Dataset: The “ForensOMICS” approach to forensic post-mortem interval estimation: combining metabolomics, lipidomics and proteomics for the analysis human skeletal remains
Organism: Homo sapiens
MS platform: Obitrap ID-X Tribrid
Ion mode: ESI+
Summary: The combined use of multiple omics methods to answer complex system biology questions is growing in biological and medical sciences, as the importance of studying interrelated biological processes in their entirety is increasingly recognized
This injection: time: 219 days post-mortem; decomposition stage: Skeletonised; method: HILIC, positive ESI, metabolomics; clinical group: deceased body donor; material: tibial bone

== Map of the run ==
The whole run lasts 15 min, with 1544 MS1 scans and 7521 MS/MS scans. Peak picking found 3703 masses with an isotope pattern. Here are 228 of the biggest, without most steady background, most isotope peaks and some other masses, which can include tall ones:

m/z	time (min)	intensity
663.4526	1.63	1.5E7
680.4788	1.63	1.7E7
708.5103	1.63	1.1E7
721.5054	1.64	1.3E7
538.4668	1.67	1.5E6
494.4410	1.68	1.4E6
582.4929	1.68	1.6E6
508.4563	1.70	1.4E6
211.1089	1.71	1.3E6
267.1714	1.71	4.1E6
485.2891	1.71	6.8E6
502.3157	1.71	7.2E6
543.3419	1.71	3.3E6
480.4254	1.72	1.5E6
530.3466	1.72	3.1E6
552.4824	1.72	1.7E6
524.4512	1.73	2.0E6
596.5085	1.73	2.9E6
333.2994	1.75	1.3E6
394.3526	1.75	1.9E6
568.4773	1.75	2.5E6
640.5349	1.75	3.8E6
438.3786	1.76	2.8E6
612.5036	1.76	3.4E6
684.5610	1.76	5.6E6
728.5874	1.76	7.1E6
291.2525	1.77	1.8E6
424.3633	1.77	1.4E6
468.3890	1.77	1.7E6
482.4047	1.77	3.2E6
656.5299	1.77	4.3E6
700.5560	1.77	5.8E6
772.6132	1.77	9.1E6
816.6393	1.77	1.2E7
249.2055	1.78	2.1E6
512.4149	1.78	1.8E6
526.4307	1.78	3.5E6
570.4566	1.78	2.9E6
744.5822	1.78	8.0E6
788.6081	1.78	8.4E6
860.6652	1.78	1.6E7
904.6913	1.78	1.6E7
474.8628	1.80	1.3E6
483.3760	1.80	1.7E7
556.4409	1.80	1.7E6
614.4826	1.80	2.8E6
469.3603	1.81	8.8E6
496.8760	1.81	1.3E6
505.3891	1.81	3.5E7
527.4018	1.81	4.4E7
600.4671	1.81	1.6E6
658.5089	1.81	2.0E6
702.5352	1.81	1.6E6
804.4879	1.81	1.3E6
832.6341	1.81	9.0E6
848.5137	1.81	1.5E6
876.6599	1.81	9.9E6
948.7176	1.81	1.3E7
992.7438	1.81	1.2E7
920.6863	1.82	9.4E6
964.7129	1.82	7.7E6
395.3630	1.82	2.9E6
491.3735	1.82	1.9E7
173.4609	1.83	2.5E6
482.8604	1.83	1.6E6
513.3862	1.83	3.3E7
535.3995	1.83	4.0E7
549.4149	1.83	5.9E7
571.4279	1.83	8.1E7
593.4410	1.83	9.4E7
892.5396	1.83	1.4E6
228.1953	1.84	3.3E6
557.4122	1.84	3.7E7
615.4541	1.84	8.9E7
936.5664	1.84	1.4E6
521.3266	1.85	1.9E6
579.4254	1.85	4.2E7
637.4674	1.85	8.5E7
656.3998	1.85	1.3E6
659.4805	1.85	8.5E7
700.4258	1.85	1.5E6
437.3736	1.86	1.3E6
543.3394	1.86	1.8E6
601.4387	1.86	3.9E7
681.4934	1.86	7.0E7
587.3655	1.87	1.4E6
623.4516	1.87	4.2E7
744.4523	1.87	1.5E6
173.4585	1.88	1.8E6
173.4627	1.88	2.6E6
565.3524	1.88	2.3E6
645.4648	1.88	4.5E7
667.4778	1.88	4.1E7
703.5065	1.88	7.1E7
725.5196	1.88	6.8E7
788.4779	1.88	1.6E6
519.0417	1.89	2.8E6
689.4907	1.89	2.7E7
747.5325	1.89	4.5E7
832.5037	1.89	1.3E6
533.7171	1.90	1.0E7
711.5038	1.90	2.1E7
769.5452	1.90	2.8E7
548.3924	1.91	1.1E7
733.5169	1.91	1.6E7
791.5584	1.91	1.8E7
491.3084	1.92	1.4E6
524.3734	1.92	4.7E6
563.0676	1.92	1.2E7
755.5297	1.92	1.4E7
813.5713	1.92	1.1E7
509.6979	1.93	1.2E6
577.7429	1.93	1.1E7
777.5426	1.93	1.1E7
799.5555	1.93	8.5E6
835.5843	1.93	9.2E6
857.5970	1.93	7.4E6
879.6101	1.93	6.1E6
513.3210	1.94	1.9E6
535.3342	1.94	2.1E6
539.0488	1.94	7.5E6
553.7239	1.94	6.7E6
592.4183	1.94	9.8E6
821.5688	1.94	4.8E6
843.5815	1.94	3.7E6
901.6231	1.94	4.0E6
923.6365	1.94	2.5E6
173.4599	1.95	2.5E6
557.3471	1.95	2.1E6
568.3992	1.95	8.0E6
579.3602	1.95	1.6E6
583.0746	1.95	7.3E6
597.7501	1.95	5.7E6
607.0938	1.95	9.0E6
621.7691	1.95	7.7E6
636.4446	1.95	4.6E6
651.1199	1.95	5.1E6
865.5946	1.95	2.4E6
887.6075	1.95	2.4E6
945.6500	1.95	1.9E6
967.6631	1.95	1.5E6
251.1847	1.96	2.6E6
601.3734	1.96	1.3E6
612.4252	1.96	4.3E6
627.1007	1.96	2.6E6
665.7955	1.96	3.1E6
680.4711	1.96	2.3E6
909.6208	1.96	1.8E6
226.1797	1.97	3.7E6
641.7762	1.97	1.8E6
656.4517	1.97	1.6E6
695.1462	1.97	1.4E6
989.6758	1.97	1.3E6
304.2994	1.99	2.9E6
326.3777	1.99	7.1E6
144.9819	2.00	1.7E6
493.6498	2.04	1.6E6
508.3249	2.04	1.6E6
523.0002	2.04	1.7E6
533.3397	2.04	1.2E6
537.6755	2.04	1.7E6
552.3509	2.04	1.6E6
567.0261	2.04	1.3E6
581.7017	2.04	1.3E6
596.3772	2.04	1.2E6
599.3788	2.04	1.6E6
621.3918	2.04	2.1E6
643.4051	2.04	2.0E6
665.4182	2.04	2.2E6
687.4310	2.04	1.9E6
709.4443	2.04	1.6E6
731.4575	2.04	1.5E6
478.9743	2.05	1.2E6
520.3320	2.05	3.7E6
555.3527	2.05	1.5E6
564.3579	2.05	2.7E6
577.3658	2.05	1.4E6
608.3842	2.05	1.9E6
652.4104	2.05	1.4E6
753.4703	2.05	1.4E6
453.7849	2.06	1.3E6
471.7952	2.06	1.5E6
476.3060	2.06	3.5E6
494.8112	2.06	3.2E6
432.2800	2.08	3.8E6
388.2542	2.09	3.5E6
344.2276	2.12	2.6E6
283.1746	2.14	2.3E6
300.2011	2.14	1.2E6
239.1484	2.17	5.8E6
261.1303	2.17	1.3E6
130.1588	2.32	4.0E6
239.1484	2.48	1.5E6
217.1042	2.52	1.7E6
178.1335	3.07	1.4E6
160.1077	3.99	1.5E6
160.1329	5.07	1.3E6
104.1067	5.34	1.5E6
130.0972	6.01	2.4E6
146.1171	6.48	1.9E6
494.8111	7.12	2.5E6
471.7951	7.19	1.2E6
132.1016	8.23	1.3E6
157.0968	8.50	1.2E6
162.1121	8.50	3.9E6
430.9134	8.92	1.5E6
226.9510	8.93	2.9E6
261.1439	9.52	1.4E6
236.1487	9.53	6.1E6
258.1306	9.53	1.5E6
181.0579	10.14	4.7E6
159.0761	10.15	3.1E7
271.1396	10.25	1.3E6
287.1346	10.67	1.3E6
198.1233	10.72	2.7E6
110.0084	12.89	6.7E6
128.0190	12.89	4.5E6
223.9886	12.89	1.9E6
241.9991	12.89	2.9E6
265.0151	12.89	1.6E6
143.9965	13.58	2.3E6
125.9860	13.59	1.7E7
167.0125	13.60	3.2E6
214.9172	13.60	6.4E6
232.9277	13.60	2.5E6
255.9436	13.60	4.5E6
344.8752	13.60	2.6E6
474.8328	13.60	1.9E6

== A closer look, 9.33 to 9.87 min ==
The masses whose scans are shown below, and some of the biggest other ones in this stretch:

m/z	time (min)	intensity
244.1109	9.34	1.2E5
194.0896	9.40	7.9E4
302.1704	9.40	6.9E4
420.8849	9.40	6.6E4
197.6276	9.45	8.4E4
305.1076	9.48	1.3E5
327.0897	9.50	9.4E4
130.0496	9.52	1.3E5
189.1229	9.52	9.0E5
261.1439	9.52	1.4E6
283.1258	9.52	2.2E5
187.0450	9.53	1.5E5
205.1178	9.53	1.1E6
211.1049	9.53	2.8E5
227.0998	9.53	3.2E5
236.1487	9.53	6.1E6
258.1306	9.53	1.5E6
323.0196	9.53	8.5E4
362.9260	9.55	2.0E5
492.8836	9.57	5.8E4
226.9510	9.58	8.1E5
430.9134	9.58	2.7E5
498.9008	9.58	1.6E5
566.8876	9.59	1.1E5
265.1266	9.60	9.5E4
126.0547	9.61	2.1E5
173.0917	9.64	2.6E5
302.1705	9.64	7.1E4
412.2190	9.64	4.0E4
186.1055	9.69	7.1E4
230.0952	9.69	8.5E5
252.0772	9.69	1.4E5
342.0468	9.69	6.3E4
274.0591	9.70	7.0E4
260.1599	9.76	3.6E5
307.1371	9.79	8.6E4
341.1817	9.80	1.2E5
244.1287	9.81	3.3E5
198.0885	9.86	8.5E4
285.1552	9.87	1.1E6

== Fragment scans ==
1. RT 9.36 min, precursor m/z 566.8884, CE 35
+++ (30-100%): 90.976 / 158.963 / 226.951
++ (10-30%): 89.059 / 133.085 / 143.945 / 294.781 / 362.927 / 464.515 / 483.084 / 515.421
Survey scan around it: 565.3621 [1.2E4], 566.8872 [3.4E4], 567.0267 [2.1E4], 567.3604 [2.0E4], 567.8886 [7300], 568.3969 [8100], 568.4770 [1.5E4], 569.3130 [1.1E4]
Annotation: Reads as salt cluster ion. The spectrum may be mixed.

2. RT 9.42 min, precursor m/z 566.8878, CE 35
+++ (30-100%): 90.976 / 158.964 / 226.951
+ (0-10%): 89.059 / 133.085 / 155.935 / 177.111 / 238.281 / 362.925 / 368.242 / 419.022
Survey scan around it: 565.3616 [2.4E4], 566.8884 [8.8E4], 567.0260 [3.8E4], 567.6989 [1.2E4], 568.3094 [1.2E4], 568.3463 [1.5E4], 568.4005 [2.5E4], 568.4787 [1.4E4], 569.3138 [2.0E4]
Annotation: Reads as salt cluster ion.

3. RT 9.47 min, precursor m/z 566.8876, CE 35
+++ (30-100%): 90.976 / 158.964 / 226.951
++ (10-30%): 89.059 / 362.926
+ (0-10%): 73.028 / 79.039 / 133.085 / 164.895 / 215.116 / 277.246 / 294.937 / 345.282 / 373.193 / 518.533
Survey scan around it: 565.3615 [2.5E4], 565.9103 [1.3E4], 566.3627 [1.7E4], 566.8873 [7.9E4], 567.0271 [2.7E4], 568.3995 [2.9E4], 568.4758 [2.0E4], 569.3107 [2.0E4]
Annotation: Reads as salt cluster ion.

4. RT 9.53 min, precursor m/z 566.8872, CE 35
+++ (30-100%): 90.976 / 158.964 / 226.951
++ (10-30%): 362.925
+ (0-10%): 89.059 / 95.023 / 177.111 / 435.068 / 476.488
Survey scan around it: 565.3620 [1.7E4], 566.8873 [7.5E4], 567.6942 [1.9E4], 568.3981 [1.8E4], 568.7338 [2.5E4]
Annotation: Reads as salt cluster ion.

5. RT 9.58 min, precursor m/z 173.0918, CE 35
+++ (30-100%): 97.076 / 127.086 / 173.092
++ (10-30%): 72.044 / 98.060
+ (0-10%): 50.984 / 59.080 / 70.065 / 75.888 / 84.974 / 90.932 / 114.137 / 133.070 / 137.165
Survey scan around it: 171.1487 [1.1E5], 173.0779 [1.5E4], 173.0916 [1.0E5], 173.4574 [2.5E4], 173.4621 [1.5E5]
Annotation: Likely formula C7H12N2O3 ([M+H]+, ion C7H13N2O3+). Likely class: Carboxylic acids and derivatives. The spectrum may be mixed.
Fragment ions: 173.092 precursor; 127.086 C6H11N2O+ (CH2O2 lost); 98.060 C5H8NO+ (C2H5NO2 lost); 97.076 C5H9N2+ (C2H4O3 lost); 72.044 C3H6NO+ (C4H7NO2 lost); 70.065 C4H8N+ (C3H5NO3 lost)

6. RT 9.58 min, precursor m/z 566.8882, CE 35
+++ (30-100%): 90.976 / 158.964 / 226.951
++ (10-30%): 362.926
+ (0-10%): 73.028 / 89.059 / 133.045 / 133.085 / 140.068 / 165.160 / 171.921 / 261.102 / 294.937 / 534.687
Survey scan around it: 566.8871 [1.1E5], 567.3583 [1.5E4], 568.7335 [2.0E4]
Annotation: Reads as salt cluster ion.

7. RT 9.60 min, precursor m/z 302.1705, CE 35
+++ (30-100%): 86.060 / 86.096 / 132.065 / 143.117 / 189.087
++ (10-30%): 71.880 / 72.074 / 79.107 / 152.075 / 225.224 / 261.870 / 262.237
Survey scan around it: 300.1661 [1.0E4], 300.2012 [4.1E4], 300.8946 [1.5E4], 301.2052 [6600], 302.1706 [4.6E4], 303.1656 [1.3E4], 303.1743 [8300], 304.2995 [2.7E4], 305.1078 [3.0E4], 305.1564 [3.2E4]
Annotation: Likely formula C13H23N3O5 ([M+H]+, ion C13H24N3O5+). Likely class: Carboxylic acids and derivatives.
Fragment ions: 189.087 C7H13N2O4+ (C6H11NO lost); 143.117 C7H15N2O+ (C6H9NO4 lost); 132.065 C5H10NO3+ (C8H14N2O2 lost); 86.096 C5H12N+; 86.060 C4H8NO+
Structure candidates for C13H23N3O5 [M+H]+, most likely first: CCC(C)C(N)C(=O)NCC(=O)N1CC(O)CC1C(=O)O (in silico) 0.07; CC(C)CC(N)C(=O)NCC(=O)N1CC(O)CC1C(=O)O (in silico) 0.07; something else 0.86

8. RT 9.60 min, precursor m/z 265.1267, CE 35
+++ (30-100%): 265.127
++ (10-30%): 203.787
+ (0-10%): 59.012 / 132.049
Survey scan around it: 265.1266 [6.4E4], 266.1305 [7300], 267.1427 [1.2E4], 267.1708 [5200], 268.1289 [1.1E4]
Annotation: Ion formula probably C10H18N4NaO3+. This scan alone may not settle the call.

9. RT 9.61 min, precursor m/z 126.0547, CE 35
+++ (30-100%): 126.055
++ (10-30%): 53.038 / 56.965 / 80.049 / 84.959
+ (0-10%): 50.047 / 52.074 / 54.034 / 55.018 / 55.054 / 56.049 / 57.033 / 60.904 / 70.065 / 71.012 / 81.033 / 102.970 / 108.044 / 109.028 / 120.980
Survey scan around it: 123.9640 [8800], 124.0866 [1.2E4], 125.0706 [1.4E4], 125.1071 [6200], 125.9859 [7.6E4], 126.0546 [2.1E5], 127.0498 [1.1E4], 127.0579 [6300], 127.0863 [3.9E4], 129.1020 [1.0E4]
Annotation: Likely formula C6H7NO2 ([M+H]+, ion C6H8NO2+).
Fragment ions: 126.055 precursor; 109.028 C6H5O2+ (NH3 lost); 108.044 C6H6NO+ (H2O lost); 81.033 C5H5O+ (CH3NO lost); 80.049 C5H6N+ (CH2O2 lost); 71.012 C3H3O2+ (C3H5N lost); 70.065 C4H8N+ (C2O2 lost); 57.033 C3H5O+ (C3H3NO lost); 56.049 C3H6N+ (C3H2O2 lost); 55.054 C4H7+ (C2HNO2 lost); 55.018 C3H3O+ (C3H5NO lost); 54.034 C3H4N+ (C3H4O2 lost); 53.038 C4H5+ (C2H3NO2 lost)
Structure candidates for C6H7NO2 [M+H]+, most likely first: 7-methyl-4H-1,4-oxazepin-5-one, CC1=CC(=O)NC=CO1 0.09; 2-methyl-4H-1,4-oxazepin-5-one, CC1=CNC(=O)C=CO1 0.06; Cc1occc(=O)c1N (in silico) 0.04; 2-methyl-1,4-oxazepin-6-ol, CC1=CN=CC(O)=CO1 0.03; Cc1c(N)occc1=O (in silico) 0.03; something else 0.75

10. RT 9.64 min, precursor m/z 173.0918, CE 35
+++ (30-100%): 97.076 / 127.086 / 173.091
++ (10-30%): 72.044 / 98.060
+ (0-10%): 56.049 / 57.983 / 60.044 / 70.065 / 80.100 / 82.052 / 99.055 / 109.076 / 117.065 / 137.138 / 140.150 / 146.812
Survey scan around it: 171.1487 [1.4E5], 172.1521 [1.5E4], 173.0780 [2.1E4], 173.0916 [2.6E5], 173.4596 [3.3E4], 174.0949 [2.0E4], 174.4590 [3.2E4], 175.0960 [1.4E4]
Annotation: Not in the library, but it fragments like 5-hydroxyectoine (CC1=NC(C(=O)O)C(O)CN1) offset by +14.0157 = +CH2. That gives C7H12N2O3 ([M+H]+). Most simply one more CH2 (methylated form or homolog), position undetermined. Treat the relationship as a lead only.
Fragment ions: 173.091 precursor; 127.086 C6H11N2O+ (CH2O2 lost); 117.065 C4H9N2O2+ (C3H4O lost); 109.076 C6H9N2+ (CH2O2 + H2O lost); 99.055 C4H7N2O+ (C3H6O2 lost); 98.060 C5H8NO+ (C2H5NO2 lost); 97.076 C5H9N2+ (C2H4O3 lost); 72.044 C3H6NO+ (C4H7NO2 lost); 70.065 C4H8N+ (C3H5NO3 lost); 60.044 C2H6NO+ (C5H7NO2 lost); 56.049 C3H6N+ (C4H7NO3 lost)

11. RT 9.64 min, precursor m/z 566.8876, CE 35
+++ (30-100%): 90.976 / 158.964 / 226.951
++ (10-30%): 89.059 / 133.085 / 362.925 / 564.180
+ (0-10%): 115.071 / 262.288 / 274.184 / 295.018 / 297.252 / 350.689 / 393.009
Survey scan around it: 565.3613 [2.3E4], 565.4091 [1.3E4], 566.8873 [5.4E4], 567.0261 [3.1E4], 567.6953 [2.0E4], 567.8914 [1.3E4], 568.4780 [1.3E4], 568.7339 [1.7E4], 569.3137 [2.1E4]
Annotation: Reads as salt cluster ion.

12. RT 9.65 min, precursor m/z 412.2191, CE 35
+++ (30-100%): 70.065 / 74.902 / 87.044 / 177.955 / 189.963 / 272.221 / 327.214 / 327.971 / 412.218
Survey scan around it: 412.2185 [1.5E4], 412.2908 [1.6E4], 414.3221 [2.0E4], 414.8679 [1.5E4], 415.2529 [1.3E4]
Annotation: Likely formula C18H29N5O6 ([M+H]+, ion C18H30N5O6+). Likely class: Polypeptides. This scan alone may not settle the call. The spectrum may be mixed.
Fragment ions: 412.218 precursor; 327.214 C16H29N3O4+•; 272.221 C15H30NO3+ (C3N4O3 lost); 87.044 C4H7O2+; 70.065 C4H8N+
Structure candidates for C18H29N5O6 [M+H]+, most likely first: CC(NC(=O)C1CCCN1C(=O)CNC(=O)C(C)NC(=O)C1CCCN1)C(=O)O (in silico) 0.10; something else 0.90

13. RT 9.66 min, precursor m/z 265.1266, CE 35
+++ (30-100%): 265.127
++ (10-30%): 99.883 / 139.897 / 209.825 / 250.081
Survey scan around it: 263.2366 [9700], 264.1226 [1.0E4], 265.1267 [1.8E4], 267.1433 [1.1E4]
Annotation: Ion formula probably C10H18N4NaO3+. This scan alone may not settle the call. Much of the strong signal is not assigned to this ion.

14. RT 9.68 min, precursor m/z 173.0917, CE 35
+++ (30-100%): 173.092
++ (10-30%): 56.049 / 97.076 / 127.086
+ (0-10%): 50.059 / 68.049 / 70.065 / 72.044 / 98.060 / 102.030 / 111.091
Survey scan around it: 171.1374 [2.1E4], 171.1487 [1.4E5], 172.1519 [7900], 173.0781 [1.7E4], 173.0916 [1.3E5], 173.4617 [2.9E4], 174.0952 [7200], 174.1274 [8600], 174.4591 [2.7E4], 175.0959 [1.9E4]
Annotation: Likely formula C7H12N2O3 ([M+H]+, ion C7H13N2O3+). Likely class: Carboxylic acids and derivatives.
Fragment ions: 173.092 precursor; 127.086 C6H11N2O+ (CH2O2 lost); 111.091 C6H11N2+ (CH2O3 lost); 98.060 C5H8NO+ (C2H5NO2 lost); 97.076 C5H9N2+ (C2H4O3 lost); 72.044 C3H6NO+ (C4H7NO2 lost); 70.065 C4H8N+ (C3H5NO3 lost); 68.049 C4H6N+ (C3H7NO3 lost); 56.049 C3H6N+ (C4H7NO3 lost)

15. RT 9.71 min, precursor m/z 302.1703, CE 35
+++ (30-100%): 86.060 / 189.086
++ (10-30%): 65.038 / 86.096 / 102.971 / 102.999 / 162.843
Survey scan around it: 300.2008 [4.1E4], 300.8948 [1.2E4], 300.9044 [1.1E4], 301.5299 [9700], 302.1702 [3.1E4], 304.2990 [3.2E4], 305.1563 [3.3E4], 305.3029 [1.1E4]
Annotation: Likely formula C13H23N3O5 ([M+H]+, ion C13H24N3O5+). Likely class: Carboxylic acids and derivatives.
Fragment ions: 189.086 C7H13N2O4+ (C6H11NO lost); 86.096 C5H12N+; 86.060 C4H8NO+; 65.038 C5H5+
Structure candidates for C13H23N3O5 [M+H]+, most likely first: CC(C)CC(N)C(=O)N1CC(O)CC1C(=O)NCC(=O)O (in silico) 0.09; CCC(C)C(N)C(=O)N1CC(O)CC1C(=O)NCC(=O)O (in silico) 0.06; something else 0.85

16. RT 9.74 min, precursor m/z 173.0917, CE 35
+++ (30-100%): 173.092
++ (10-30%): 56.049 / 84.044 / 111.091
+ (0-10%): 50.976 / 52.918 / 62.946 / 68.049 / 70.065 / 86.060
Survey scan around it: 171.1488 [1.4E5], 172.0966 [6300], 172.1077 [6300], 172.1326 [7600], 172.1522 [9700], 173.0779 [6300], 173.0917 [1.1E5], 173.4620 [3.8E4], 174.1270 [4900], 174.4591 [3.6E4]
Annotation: Likely formula C7H12N2O3 ([M+H]+, ion C7H13N2O3+).
Fragment ions: 173.092 precursor; 111.091 C6H11N2+ (CH2O3 lost); 86.060 C4H8NO+ (C3H5NO2 lost); 84.044 C4H6NO+ (C3H7NO2 lost); 70.065 C4H8N+ (C3H5NO3 lost); 68.049 C4H6N+ (C3H7NO3 lost); 56.049 C3H6N+ (C4H7NO3 lost)

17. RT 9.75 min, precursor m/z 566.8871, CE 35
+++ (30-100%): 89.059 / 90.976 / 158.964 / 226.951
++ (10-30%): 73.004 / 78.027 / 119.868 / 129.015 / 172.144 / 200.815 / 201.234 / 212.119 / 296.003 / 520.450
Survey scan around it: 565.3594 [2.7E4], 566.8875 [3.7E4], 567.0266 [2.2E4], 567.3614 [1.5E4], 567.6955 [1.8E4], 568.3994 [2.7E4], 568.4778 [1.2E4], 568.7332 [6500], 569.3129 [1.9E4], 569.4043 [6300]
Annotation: Reads as salt cluster ion. This scan alone may not settle the call. The spectrum may be mixed.

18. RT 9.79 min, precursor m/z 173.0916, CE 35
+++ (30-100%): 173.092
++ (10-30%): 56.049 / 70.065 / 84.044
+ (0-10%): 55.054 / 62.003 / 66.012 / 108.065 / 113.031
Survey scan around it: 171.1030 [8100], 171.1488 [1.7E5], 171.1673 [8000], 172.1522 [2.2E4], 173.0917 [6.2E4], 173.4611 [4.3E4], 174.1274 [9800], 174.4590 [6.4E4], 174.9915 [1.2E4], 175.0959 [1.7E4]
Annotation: The ion is C7H13N2O3+. Possibly formed in the source.
Fragment ions: 173.092 precursor; 108.065 C3H10NO3+ (C4H3N lost); 84.044 C4H6NO+ (C3H7NO2 lost); 70.065 C4H8N+ (C3H5NO3 lost); 62.003 C4N+; 56.049 C3H6N+ (C4H7NO3 lost); 55.054 C4H7+ (C3H6N2O3 lost)

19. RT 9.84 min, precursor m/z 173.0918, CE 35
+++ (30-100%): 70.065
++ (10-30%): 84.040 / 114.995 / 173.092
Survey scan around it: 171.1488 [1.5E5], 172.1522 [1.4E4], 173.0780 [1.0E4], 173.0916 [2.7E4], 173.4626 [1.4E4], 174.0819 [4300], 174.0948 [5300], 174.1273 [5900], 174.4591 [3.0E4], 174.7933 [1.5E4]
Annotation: The ion is C7H13N2O3+. Likely class: Carboxylic acids and derivatives. Possibly formed in the source.
Fragment ions: 173.092 precursor; 70.065 C4H8N+ (C3H5NO3 lost)

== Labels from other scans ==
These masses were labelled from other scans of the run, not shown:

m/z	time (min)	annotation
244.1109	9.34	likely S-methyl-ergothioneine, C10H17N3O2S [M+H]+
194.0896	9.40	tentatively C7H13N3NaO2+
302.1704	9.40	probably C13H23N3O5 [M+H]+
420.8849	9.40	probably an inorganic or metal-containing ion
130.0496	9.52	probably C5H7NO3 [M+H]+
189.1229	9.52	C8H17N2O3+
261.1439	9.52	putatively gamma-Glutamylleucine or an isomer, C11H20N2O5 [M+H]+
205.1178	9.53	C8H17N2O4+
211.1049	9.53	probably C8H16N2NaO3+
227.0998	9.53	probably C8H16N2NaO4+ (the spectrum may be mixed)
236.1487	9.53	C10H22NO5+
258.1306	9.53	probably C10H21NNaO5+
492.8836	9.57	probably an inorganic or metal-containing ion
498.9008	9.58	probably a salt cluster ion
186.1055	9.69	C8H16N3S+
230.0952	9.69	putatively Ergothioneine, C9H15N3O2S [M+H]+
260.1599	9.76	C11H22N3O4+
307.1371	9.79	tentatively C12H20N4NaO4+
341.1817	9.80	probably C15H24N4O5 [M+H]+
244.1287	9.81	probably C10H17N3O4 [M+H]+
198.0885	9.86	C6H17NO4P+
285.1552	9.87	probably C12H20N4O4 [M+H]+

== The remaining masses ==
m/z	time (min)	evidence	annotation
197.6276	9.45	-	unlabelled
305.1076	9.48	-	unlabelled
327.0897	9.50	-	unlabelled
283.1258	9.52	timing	probably [M+Na]+ of the molecule that gives 261.1439 (putatively gamma-Glutamylleucine or an isomer)
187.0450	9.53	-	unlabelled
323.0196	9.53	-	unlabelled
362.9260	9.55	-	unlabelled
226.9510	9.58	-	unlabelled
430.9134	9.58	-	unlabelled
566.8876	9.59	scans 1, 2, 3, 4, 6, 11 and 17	probably a salt cluster ion
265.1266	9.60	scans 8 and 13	tentatively C10H18N4NaO3+
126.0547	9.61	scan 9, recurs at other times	probably C6H7NO2 [M+H]+ (perhaps background, or a peak's tail)
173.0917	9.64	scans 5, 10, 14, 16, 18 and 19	probably C7H12N2O3 [M+H]+ (the spectrum may be mixed)
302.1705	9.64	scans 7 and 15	probably C13H23N3O5 [M+H]+
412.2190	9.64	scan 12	probably C18H29N5O6 [M+H]+ (the spectrum may be mixed)
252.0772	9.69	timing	probably [M+Na]+ of the molecule that gives 230.0952 (putatively Ergothioneine)
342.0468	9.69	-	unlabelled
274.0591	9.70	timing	probably [M+2Na-H]+ of the molecule that gives 230.0952 (putatively Ergothioneine)

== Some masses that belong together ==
- At 9.52 min, 2 masses probably come from one molecule, putatively gamma-Glutamylleucine or an isomer (C11H20N2O5): 261.1439 [M+H]+ and 283.1258 [M+Na]+.
- At 9.69 min, 3 masses probably come from one molecule, putatively Ergothioneine (C9H15N3O2S): 230.0952 [M+H]+, 252.0772 [M+Na]+ and 274.0591 [M+2Na-H]+.